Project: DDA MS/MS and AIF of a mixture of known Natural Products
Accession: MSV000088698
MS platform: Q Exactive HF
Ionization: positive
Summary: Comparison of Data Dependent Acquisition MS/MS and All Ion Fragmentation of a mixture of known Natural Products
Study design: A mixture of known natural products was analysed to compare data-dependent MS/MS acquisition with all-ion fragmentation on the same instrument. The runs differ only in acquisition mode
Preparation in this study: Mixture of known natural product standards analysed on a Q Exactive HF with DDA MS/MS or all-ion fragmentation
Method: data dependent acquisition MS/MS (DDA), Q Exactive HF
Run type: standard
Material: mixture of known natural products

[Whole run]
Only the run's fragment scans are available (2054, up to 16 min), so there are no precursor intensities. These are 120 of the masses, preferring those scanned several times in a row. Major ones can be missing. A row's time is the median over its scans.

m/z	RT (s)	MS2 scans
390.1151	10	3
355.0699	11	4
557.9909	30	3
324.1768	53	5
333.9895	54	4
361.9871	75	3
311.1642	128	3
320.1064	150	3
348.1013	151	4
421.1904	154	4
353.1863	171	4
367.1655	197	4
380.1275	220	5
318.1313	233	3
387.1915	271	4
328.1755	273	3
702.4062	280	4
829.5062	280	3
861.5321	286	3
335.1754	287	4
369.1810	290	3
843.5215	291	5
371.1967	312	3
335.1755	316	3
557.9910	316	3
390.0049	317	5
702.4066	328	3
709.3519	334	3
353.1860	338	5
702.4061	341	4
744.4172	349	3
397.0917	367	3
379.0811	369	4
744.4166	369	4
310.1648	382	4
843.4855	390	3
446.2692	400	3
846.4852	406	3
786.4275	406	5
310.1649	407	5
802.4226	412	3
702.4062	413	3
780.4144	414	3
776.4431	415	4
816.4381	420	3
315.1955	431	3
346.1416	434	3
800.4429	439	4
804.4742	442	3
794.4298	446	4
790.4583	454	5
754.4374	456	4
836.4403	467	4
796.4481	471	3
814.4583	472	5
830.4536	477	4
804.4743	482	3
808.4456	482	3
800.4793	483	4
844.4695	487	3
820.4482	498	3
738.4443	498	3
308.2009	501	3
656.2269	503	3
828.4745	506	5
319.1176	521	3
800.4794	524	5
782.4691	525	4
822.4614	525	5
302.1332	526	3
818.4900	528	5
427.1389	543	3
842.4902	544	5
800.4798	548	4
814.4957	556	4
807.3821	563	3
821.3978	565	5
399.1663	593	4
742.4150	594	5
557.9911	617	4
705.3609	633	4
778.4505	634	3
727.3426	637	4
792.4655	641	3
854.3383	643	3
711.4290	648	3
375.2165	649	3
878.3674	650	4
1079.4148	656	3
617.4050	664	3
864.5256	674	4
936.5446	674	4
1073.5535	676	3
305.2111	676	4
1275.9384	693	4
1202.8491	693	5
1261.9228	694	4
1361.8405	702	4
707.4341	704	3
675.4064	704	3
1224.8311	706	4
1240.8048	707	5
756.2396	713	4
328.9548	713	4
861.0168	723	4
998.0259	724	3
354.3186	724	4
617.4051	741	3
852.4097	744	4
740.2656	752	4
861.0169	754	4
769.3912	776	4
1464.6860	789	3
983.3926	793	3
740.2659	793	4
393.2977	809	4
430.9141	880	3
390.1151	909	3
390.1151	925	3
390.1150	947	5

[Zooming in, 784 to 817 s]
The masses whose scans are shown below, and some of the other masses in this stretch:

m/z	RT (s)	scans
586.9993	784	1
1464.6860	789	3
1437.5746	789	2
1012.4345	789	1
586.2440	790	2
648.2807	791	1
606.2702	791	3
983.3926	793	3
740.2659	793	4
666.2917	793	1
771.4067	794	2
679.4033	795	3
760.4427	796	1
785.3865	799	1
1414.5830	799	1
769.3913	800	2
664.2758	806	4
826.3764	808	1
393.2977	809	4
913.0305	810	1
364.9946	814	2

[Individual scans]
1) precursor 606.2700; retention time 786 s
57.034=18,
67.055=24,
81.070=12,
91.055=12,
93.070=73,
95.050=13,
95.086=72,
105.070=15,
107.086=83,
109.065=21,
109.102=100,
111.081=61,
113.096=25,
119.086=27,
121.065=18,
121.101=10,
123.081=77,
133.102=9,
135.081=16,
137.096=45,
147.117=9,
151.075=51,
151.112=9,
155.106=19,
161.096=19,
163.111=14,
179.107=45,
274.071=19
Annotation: Fragments with one fitting formula: 123.081 C8H11O+, 109.102 C8H13+, 107.086 C8H11+, 95.086 C7H11+, 93.070 C7H9+. Formula candidates: C34H40NO9+, score 0.57.

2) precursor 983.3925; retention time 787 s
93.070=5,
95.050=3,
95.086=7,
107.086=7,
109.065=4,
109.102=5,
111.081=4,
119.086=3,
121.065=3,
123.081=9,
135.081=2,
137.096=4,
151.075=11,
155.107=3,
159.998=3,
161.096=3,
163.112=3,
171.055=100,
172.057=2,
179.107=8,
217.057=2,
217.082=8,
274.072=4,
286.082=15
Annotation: Fragments with one fitting formula: 123.081 C8H11O+, 107.086 C8H11+.

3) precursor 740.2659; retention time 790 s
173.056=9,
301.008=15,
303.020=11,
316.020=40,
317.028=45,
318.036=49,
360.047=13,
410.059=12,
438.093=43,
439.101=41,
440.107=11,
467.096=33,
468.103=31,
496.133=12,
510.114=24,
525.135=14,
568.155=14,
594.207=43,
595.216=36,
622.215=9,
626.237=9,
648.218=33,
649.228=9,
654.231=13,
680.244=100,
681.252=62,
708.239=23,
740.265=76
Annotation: Precursor loses C2H4O2 to 680.244. Fragments with one fitting formula: 173.056 C6H9N2O4+. Formula candidates: C36H42N3O14+, score 0.13.

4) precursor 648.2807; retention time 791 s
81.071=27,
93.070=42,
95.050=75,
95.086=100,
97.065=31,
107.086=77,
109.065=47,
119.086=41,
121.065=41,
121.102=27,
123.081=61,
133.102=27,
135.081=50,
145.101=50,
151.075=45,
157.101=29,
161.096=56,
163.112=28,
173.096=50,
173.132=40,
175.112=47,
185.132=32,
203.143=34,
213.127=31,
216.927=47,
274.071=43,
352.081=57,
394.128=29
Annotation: Ion formula probably C36H42NO10+. Confidence 0.81.

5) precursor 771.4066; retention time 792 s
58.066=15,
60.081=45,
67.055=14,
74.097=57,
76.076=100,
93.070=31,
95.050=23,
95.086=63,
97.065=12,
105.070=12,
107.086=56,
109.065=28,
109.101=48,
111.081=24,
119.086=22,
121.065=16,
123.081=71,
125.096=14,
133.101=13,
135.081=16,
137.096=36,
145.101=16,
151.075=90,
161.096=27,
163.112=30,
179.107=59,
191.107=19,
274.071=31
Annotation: Fragments with one fitting formula: 151.075 C9H11O2+, 123.081 C8H11O+, 109.101 C8H13+, 107.086 C8H11+, 95.086 C7H11+.

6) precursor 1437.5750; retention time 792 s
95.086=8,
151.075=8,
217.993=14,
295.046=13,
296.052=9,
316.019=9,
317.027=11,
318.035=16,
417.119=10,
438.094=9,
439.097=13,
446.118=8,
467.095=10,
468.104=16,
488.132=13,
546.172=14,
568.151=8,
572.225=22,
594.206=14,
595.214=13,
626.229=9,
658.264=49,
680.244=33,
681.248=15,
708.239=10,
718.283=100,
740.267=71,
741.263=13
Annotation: Fragments with one fitting formula: 95.086 C7H11+.

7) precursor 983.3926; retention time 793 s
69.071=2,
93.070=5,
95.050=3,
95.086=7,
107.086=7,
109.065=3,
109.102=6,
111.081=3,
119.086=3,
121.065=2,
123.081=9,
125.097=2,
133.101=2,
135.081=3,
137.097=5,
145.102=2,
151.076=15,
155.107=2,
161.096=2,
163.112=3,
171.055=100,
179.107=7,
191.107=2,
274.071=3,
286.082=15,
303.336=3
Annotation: Fragments with one fitting formula: 151.076 C9H11O2+, 123.081 C8H11O+, 109.102 C8H13+, 107.086 C8H11+, 95.086 C7H11+.

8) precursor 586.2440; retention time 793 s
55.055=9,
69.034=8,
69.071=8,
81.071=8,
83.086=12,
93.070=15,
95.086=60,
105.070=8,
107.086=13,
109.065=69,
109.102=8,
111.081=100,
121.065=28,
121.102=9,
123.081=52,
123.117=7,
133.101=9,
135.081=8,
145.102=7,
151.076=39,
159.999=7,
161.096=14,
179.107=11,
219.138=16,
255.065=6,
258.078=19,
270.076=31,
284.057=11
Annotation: Fragments with one fitting formula: 151.076 C9H11O2+, 123.081 C8H11O+, 111.081 C7H11O+, 109.065 C7H9O+, 95.086 C7H11+. Formula candidates: C34H36NO8+, score 0.68. Top candidate: [M+H]+ of C34H35NO8.

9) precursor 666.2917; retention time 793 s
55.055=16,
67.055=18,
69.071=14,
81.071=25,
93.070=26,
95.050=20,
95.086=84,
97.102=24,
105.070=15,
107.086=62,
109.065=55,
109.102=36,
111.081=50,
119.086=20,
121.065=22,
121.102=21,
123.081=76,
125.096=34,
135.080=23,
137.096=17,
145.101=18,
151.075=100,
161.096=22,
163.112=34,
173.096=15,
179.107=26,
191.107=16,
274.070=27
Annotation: Ion formula probably C36H44NO11+. Confidence 0.83.

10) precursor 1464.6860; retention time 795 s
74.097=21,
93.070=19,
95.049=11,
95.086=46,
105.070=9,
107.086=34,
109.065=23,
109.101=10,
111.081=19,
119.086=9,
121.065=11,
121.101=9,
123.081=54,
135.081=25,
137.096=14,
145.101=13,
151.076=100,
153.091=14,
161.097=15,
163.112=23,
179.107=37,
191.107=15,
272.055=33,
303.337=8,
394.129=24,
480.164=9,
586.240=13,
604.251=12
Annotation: Fragments with one fitting formula: 163.112 C11H15O+, 151.076 C9H11O2+, 135.081 C9H11O+, 123.081 C8H11O+, 107.086 C8H11+.

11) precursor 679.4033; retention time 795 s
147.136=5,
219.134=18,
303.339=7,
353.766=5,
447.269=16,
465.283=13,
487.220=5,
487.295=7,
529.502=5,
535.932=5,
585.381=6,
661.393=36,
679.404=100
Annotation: Precursor loses H2O to 661.393. Ion formula probably C35H60NaO11+.

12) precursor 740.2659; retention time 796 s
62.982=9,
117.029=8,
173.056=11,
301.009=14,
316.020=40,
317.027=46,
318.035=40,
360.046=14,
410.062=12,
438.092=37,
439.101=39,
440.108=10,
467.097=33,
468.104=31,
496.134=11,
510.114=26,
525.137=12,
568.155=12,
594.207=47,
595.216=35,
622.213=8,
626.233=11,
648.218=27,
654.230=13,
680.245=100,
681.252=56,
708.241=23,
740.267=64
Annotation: Precursor loses CH4O to 708.241, C2H4O2 to 680.245. Fragments with one fitting formula: 173.056 C6H9N2O4+. Formula candidates: C36H42N3O14+, score 0.12.

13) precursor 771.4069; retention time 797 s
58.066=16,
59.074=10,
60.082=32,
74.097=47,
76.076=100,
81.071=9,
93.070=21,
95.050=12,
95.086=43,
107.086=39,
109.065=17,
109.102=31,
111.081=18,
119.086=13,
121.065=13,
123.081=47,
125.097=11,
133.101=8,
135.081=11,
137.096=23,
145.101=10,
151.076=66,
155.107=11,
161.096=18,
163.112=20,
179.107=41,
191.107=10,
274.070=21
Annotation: Fragments with one fitting formula: 151.076 C9H11O2+, 123.081 C8H11O+, 109.102 C8H13+, 107.086 C8H11+, 95.086 C7H11+.

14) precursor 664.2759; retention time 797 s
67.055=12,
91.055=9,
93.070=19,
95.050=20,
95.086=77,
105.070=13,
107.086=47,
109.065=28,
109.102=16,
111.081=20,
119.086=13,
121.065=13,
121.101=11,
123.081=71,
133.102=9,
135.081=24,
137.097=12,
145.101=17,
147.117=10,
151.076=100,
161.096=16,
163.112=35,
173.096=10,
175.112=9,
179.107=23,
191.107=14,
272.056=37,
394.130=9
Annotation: Ion formula C36H42NO11+; adduct and structure open. Confidence 0.93.

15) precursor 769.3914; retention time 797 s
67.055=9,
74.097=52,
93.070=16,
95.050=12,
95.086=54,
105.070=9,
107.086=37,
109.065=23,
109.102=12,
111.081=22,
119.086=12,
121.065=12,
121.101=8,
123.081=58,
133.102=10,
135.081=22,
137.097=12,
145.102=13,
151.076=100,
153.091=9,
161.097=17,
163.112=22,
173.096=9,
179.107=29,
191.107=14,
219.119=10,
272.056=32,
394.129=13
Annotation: Ion C41H57N2O12+, likely [M+H]+ of C41H56N2O12; structure open. Confidence 0.86.
Structure candidates for C41H56N2O12 [M+H]+, most likely first:
CCN(CC)C(=O)COc1cc2c(O)c3c(O)c(C)c4c(c13)C(=O)C(C)(OC=CC(OC)C(C)C(O)C(C)C(O)C(C)C(O)C(C)C=CC=C(C)C(=O)N2)O4, p=29%
CCCNCc1c2c(O)c3c(O)c(C)c4c(c3c1O)C(=O)C(C)(OC=CC(OC)C(C)C(OC(C)=O)C(C)C(O)C(C)C(O)C(C)C=CC=C(C)C(=O)N2)O4, p=7%
not listed, p=64%

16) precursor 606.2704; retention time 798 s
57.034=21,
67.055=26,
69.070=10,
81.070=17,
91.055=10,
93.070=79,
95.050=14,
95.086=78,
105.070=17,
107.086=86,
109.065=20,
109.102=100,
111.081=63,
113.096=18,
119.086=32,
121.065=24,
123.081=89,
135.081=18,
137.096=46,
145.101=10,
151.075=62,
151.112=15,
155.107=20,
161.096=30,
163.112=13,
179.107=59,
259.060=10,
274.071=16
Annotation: Fragments with one fitting formula: 123.081 C8H11O+, 111.081 C7H11O+, 109.102 C8H13+, 107.086 C8H11+, 95.086 C7H11+. Formula candidates: C34H40NO9+, score 0.45.

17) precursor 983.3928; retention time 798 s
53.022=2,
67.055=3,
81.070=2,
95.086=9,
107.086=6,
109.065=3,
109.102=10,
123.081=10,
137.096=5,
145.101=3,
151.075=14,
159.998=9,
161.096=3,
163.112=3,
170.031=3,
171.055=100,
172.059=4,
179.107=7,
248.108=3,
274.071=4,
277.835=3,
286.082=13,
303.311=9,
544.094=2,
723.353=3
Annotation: Fragments with one fitting formula: 123.081 C8H11O+, 109.102 C8H13+, 107.086 C8H11+, 95.086 C7H11+.

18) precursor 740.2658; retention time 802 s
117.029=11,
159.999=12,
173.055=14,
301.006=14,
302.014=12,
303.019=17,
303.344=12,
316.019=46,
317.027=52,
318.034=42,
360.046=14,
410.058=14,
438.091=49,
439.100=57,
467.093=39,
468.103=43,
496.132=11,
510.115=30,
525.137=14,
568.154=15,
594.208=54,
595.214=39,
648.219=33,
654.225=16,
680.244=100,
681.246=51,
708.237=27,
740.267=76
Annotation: Precursor loses C2H4O2 to 680.244, C6H10O4 to 594.208.

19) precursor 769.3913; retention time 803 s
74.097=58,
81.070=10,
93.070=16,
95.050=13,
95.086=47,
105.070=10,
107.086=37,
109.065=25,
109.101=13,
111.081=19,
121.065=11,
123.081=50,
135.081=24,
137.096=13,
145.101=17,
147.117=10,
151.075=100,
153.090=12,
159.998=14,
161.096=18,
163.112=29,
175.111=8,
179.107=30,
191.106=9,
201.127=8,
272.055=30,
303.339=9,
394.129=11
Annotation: Ion C41H57N2O12+, likely [M+H]+ of C41H56N2O12; structure open. Confidence 0.86.
Structure candidates for C41H56N2O12 [M+H]+, most likely first:
CCN(CC)C(=O)COc1cc2c(O)c3c(O)c(C)c4c(c13)C(=O)C(C)(OC=CC(OC)C(C)C(O)C(C)C(O)C(C)C(O)C(C)C=CC=C(C)C(=O)N2)O4, p=29%
CCCNCc1c2c(O)c3c(O)c(C)c4c(c3c1O)C(=O)C(C)(OC=CC(OC)C(C)C(OC(C)=O)C(C)C(O)C(C)C(O)C(C)C=CC=C(C)C(=O)N2)O4, p=7%
not listed, p=64%

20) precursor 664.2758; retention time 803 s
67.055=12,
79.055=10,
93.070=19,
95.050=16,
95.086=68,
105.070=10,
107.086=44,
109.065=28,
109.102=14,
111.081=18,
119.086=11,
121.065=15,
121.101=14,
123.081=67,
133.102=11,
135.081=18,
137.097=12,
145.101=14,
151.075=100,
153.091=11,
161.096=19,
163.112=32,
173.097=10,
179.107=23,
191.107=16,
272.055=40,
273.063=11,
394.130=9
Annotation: Ion formula C36H42NO11+; adduct and structure open. Confidence 0.93.

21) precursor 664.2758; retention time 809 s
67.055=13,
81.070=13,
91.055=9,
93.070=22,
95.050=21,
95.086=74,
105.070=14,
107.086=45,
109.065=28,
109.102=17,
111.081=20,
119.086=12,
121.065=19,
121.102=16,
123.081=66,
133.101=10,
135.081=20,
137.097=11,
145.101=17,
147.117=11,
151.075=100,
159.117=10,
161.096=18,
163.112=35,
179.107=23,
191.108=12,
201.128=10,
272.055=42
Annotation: Ion formula C36H42NO11+; adduct and structure open. Confidence 0.93.

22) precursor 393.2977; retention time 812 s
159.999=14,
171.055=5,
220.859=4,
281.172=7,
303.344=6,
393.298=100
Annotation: Ion formula probably C22H42NaO4+.

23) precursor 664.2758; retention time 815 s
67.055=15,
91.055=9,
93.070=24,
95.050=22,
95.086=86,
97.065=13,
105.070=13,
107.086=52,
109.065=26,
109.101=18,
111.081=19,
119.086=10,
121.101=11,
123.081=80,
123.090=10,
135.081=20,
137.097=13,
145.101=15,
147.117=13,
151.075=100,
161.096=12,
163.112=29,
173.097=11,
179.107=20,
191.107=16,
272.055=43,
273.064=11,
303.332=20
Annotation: Ion formula C36H42NO11+; adduct and structure open. Confidence 0.93.

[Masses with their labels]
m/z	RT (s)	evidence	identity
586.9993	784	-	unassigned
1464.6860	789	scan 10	unassigned
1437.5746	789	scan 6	unassigned
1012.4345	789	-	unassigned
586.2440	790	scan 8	unassigned
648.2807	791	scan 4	tentatively C36H42NO10+
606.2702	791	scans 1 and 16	unassigned
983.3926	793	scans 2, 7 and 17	unassigned
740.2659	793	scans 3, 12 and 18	unassigned
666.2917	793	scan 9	tentatively C36H44NO11+
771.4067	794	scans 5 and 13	unassigned
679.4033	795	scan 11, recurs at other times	tentatively C35H60NaO11+ (perhaps background, or a peak's tail)
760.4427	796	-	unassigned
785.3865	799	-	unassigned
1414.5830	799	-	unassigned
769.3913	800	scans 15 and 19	probably C41H56N2O12 [M+H]+
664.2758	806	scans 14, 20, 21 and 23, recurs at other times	C36H42NO11+ (perhaps background, or a peak's tail)
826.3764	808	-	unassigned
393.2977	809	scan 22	tentatively C22H42NaO4+
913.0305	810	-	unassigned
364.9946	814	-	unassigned